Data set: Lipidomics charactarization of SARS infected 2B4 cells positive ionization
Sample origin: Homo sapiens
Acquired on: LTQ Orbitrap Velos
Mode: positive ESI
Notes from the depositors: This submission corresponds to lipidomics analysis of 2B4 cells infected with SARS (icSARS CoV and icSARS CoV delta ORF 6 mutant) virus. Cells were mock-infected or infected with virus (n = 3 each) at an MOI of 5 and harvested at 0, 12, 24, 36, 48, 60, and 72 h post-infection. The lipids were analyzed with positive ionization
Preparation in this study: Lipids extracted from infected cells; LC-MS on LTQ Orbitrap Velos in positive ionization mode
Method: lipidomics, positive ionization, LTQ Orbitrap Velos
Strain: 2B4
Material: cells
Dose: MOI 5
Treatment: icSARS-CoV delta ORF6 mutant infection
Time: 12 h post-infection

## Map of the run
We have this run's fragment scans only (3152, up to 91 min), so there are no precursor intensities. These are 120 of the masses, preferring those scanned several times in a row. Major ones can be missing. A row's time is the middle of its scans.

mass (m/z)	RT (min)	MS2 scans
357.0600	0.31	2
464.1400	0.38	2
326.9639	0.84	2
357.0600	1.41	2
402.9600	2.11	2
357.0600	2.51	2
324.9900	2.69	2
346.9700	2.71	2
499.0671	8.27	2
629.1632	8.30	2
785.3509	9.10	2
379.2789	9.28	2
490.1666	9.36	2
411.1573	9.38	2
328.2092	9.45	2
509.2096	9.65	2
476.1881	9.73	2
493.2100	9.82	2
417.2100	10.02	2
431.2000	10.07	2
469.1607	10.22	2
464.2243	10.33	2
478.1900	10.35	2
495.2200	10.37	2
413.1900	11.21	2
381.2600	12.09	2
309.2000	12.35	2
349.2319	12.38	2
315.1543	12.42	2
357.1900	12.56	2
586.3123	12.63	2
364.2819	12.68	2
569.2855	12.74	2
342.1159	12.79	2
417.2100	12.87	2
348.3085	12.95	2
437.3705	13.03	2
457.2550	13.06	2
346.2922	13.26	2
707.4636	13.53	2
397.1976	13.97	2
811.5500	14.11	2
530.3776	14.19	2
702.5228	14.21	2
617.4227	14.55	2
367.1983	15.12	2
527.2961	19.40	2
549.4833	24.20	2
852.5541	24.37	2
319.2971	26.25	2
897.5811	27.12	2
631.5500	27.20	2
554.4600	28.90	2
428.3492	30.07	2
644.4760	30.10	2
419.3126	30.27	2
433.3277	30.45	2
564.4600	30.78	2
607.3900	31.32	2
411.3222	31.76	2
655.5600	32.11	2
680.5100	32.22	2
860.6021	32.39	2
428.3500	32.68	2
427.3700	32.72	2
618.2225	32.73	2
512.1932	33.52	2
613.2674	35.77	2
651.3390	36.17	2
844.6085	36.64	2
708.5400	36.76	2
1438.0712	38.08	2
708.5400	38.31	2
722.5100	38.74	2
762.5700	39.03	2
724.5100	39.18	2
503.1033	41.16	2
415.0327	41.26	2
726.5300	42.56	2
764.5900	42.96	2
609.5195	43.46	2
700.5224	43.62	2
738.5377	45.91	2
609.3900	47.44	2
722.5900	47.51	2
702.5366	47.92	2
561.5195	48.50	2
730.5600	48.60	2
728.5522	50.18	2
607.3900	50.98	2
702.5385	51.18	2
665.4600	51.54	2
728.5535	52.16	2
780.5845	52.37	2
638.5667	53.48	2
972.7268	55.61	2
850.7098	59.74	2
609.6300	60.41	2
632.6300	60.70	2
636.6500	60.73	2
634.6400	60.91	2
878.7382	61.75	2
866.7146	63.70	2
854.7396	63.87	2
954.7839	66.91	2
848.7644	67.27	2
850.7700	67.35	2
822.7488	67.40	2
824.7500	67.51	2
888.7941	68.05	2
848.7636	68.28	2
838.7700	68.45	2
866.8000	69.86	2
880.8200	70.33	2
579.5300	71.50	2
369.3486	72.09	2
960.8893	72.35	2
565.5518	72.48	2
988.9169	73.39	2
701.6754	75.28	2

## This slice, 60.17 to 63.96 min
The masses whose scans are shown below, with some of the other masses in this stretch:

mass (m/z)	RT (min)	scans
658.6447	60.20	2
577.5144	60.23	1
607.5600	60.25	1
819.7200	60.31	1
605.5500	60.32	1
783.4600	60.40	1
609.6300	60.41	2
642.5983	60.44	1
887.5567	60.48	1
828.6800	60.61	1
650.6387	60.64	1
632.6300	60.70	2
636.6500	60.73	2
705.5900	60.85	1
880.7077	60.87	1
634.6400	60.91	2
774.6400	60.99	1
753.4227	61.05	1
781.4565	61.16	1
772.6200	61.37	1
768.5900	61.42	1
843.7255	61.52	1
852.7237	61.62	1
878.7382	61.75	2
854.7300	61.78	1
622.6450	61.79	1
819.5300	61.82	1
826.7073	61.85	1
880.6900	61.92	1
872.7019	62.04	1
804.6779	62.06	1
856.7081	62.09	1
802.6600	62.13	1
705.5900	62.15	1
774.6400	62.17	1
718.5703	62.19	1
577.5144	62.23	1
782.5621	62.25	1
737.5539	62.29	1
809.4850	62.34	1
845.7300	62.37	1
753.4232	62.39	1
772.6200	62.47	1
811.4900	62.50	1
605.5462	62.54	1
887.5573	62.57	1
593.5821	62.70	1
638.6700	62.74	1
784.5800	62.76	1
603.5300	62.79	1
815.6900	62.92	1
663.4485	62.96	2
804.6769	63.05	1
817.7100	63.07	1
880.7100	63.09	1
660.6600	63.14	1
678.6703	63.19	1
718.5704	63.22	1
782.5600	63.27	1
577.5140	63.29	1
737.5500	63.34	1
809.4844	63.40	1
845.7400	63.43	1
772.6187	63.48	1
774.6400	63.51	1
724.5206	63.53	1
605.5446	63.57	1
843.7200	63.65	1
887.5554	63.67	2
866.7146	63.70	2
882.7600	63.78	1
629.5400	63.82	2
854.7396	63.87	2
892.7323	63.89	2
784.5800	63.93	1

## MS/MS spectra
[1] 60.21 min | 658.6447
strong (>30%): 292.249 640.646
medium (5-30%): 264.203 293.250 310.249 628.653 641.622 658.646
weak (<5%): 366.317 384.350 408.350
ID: Tentative composition C44H84NO2+. A better scan would help confirm this. Some main peaks are unassigned, so the spectrum may be mixed.

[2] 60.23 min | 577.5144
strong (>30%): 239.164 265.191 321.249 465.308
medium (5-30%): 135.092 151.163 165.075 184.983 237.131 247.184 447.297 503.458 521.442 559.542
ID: Composition C37H69O4+; not identified further. A better scan would help confirm this.

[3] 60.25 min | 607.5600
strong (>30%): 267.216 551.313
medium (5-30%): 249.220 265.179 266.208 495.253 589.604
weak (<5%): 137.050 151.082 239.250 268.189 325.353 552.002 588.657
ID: Tentative composition C39H75O4+. A better scan would help confirm this.

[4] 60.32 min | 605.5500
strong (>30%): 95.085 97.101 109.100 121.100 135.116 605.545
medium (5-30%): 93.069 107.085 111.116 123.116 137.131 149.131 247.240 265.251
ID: Small ions: 149.131 C11H17+, 137.131 C10H17+, 135.116 C10H15+, 123.116 C9H15+, 121.100 C9H13+, 111.116 C8H15+, 109.100 C8H13+, 107.085 C8H11+, 97.101 C7H13+, 95.085 C7H11+, 93.069 C7H9+.

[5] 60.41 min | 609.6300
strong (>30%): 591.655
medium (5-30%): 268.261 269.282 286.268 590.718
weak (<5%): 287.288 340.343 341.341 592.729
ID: Likely inorganic or metal-containing ion. (p = 0.80)

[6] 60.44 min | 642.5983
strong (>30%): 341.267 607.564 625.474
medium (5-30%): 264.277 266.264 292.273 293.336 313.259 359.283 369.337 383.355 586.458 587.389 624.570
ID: Likely formula C39H76O5 ([M+NH4]+, ion C39H80NO5+). (p = 0.97). Class: Glycerolipids.
Annotated peaks: 341.267 C20H37O4+ | 607.564 C39H75O4+ (H2O + NH3 lost)

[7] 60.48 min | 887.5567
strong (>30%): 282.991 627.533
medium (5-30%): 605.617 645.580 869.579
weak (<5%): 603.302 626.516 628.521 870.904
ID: Likely the lipid PI 38:4 (C47H83O13P, [M+H]+). (p = 0.71).
Annotated peaks: 605.617 C41H81O2+ | 627.533 C41H71O4+ | 645.580 C42H77O4+

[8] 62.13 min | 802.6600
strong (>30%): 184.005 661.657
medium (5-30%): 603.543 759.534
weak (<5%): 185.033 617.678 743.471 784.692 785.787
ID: Tentative composition C46H93NO7P+. A better scan would help confirm this. Some main peaks are unassigned, so the spectrum may be mixed.

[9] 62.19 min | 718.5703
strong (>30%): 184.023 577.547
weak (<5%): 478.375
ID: Tentative composition C40H81NO7P+.

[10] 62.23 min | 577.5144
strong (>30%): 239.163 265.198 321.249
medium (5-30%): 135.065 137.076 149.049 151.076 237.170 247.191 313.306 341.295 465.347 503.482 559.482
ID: Composition C37H69O4+; not identified further. A better scan would help confirm this.

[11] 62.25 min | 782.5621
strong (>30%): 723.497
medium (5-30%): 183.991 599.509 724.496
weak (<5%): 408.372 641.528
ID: Tentative composition C42H82NNaO8P+.

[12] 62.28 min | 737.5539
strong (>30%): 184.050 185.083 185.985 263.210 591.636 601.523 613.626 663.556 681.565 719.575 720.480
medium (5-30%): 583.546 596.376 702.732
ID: Tentative composition C42H78N2O6P+. A better scan would help confirm this.

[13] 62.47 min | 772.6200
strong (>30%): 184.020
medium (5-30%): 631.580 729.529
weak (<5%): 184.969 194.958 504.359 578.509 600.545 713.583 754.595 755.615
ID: Tentative composition C44H87NO7P+. A better scan would help confirm this. Some main peaks are unassigned, so the spectrum may be mixed.

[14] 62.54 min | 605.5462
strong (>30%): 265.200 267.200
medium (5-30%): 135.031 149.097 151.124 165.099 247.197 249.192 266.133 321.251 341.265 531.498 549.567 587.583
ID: Composition C39H73O4+; not identified further. A better scan would help confirm this.

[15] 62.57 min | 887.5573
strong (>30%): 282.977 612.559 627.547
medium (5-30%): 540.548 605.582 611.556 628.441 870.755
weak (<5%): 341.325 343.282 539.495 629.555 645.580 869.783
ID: Tentative composition C45H85NaO13P+. A better scan would help confirm this.

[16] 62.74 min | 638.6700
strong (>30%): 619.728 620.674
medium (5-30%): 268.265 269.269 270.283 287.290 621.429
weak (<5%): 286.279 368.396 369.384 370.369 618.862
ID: Tentative composition C42H86NO2+. What was isolated is the M+2 isotope of that ion.

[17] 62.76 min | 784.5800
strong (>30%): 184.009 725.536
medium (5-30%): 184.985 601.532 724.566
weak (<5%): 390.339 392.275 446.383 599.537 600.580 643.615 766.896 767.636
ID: Tentative composition C44H83NO8P+. A better scan would help confirm this.

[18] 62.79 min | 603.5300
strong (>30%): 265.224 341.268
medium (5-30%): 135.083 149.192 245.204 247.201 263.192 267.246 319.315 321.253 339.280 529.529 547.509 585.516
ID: Tentative composition C39H71O4+. A better scan would help confirm this.

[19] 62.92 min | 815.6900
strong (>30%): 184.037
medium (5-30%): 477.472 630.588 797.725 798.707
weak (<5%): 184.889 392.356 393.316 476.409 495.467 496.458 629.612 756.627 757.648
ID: A weak lead: SM 42:1;O2, C47H96N2O6P, [M]+. A better scan would help confirm this. (p = 0.61).
Annotated peaks: 184.037 C4H11NO5P+

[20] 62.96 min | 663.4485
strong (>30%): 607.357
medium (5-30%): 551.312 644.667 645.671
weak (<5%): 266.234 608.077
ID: Composition C42H64O4P+; not identified further. A better scan would help confirm this. Some main peaks are unassigned, so the spectrum may be mixed.

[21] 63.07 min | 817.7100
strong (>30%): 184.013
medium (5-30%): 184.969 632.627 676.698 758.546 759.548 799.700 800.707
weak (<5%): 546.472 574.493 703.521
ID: Likely the lipid PE-Cer 45:0;O2 (C47H97N2O6P, [M+H]+). A better scan would help confirm this. (p = 0.71).
Annotated peaks: 799.700 C47H96N2O5P+ (H2O lost)

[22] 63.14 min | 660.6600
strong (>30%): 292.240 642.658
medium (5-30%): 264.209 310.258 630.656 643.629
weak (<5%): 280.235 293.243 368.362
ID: Tentative composition C44H86NO2+. A better scan would help confirm this.

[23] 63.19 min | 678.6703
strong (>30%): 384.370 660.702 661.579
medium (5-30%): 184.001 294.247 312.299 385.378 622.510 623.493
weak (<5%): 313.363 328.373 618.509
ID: Tentative composition C44H88NO3+. A better scan would help confirm this.

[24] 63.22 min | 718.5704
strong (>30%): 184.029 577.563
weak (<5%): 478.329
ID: Tentative composition C40H81NO7P+. A better scan would help confirm this. (p = 0.75)

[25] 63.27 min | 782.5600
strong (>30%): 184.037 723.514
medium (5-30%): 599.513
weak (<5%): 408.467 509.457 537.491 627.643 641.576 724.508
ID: Likely the lipid PC 34:1 (C42H82NO8P, [M+Na]+). A better scan would help confirm this. (p = 0.90)

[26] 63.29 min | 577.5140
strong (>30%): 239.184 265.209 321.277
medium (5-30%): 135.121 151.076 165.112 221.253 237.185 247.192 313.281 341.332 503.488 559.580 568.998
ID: Tentative composition C37H69O4+. A better scan would help confirm this.

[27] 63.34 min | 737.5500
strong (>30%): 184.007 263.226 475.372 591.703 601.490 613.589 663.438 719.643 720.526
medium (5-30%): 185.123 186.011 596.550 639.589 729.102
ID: Tentative composition C42H78N2O6P+. A better scan would help confirm this.

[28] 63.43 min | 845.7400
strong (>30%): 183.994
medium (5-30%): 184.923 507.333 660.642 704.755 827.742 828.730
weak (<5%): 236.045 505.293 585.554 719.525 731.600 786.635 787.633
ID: Tentative composition C49H102N2O6P+.

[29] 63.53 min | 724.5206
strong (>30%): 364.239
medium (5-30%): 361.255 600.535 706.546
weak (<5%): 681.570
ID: Tentative formulas, best first: C41H75NO7P+, score 0.22.

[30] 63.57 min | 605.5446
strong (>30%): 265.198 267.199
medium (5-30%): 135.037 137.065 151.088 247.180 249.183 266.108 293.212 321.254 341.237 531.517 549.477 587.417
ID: Tentative composition C39H73O4+. A better scan would help confirm this.

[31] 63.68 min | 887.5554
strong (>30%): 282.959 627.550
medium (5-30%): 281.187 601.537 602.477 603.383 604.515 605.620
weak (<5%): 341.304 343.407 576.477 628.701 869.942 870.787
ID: Likely formula C45H85O13P ([M+Na]+, ion C45H85NaO13P+). (p = 0.93). Class: Glycerophospholipids. A better scan would help confirm this.
Annotated peaks: 281.187 C20H25O+ | 601.537 C36H73O6+ | 605.620 C41H81O2+ | 627.550 C38H75O6+

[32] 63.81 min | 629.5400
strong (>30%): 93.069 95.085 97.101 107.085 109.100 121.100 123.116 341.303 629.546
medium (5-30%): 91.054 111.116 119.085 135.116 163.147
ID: Small ions: 163.147 C12H19+, 135.116 C10H15+, 123.116 C9H15+, 121.100 C9H13+, 119.085 C9H11+, 111.116 C8H15+, 109.100 C8H13+, 107.085 C8H11+, 97.101 C7H13+, 95.085 C7H11+, 93.069 C7H9+, 91.054 C7H7+. Possible markers: 91.054 (benzyl or tropylium). Tentative formulas, best first: C36H73N2O6+, score 0.46.

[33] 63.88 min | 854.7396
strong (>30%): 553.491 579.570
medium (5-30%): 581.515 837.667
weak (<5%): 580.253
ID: Tentative composition C51H100NO8+.
Annotated peaks: 579.570 C38H75O3+

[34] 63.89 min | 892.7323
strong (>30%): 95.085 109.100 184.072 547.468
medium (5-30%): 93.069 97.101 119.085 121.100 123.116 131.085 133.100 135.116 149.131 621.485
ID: [M+NH4]+ of TG 54:8, C57H94O6 (rule-based lipid annotation).
Annotated peaks: 93.069 C7H9+ | 95.085 C7H11+ | 97.101 C7H13+ | 109.100 C8H13+ | 119.085 C9H11+ | 121.100 C9H13+ | 123.116 C9H15+ | 131.085 C10H11+ | 133.100 C10H13+ | 135.116 C10H15+ | 149.131 C11H17+ | 547.468 C35H63O4+ | 621.485 C41H65O4+

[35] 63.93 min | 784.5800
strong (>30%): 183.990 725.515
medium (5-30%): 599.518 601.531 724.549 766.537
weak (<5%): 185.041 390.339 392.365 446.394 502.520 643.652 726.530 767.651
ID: Tentative composition C44H83NO8P+. (p = 0.72). Class: Glycerophospholipids.
Annotated peaks: 183.990 C7H5O4P+• | 601.531 C43H69O+

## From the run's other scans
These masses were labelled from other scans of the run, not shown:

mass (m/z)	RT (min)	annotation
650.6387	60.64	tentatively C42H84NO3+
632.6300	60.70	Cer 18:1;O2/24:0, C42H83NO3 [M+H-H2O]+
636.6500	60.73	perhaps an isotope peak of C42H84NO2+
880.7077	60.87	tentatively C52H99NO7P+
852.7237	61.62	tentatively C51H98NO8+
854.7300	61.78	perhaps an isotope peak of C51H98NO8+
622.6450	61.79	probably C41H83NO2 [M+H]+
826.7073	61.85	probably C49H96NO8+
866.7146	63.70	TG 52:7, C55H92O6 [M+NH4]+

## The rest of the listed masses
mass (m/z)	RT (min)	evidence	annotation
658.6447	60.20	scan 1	tentatively C44H84NO2+ (the spectrum may be mixed)
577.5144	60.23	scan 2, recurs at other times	probably C37H69O4+ (perhaps background, or a peak's tail)
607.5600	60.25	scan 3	tentatively C39H75O4+
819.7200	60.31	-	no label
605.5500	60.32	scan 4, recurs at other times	no label (perhaps background, or a peak's tail)
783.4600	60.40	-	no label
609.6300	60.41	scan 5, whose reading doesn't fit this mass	no label
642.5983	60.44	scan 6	probably C39H76O5 [M+NH4]+
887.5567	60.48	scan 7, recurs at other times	likely PI 38:4, C47H83O13P [M+H]+ (perhaps background, or a peak's tail)
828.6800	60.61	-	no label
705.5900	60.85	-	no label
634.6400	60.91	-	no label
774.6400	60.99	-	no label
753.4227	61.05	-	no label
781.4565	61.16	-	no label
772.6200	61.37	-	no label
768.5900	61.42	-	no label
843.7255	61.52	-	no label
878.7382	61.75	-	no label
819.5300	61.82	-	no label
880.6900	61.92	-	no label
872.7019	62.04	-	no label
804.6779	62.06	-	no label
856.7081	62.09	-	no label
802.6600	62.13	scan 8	tentatively C46H93NO7P+ (the spectrum may be mixed)
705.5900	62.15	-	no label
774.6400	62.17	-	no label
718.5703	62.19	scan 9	tentatively C40H81NO7P+
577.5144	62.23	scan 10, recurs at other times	probably C37H69O4+ (perhaps background, or a peak's tail)
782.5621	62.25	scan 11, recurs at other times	tentatively C42H82NNaO8P+ (perhaps background, or a peak's tail)
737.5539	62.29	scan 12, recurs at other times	tentatively C42H78N2O6P+ (perhaps background, or a peak's tail)
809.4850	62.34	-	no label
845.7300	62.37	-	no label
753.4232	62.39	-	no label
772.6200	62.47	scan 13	tentatively C44H87NO7P+ (the spectrum may be mixed)
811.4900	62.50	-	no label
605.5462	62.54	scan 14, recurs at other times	probably C39H73O4+ (perhaps background, or a peak's tail)
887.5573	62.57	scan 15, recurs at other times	tentatively C45H85NaO13P+ (perhaps background, or a peak's tail)
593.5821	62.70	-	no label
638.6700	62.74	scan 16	perhaps an isotope peak of C42H86NO2+
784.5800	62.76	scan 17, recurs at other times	tentatively C44H83NO8P+ (perhaps background, or a peak's tail)
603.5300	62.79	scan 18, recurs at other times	tentatively C39H71O4+ (perhaps background, or a peak's tail)
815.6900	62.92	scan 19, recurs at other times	tentatively SM 42:1;O2, C47H96N2O6P [M]+ (perhaps background, or a peak's tail)
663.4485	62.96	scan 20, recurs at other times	probably C42H64O4P+ (the spectrum may be mixed) (perhaps background, or a peak's tail)
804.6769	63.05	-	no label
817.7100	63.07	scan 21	likely PE-Cer 45:0;O2, C47H97N2O6P [M+H]+
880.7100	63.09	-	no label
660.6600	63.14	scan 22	tentatively C44H86NO2+
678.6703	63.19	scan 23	tentatively C44H88NO3+
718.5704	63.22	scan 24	tentatively C40H81NO7P+
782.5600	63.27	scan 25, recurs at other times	likely PC 34:1, C42H82NO8P [M+Na]+ (perhaps background, or a peak's tail)
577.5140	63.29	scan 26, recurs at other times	tentatively C37H69O4+ (perhaps background, or a peak's tail)
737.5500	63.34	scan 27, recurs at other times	tentatively C42H78N2O6P+ (perhaps background, or a peak's tail)
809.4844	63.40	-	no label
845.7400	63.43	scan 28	tentatively C49H102N2O6P+
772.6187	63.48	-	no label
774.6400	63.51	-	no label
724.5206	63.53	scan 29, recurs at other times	no label (perhaps background, or a peak's tail)
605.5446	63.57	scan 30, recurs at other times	tentatively C39H73O4+ (perhaps background, or a peak's tail)
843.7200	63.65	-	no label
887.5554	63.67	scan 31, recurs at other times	probably C45H85O13P [M+Na]+ (perhaps background, or a peak's tail)
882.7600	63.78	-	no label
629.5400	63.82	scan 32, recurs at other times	no label (perhaps background, or a peak's tail)
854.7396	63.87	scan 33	tentatively C51H100NO8+
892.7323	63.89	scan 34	TG 54:8, C57H94O6 [M+NH4]+
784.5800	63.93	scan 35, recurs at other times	tentatively C44H83NO8P+ (perhaps background, or a peak's tail)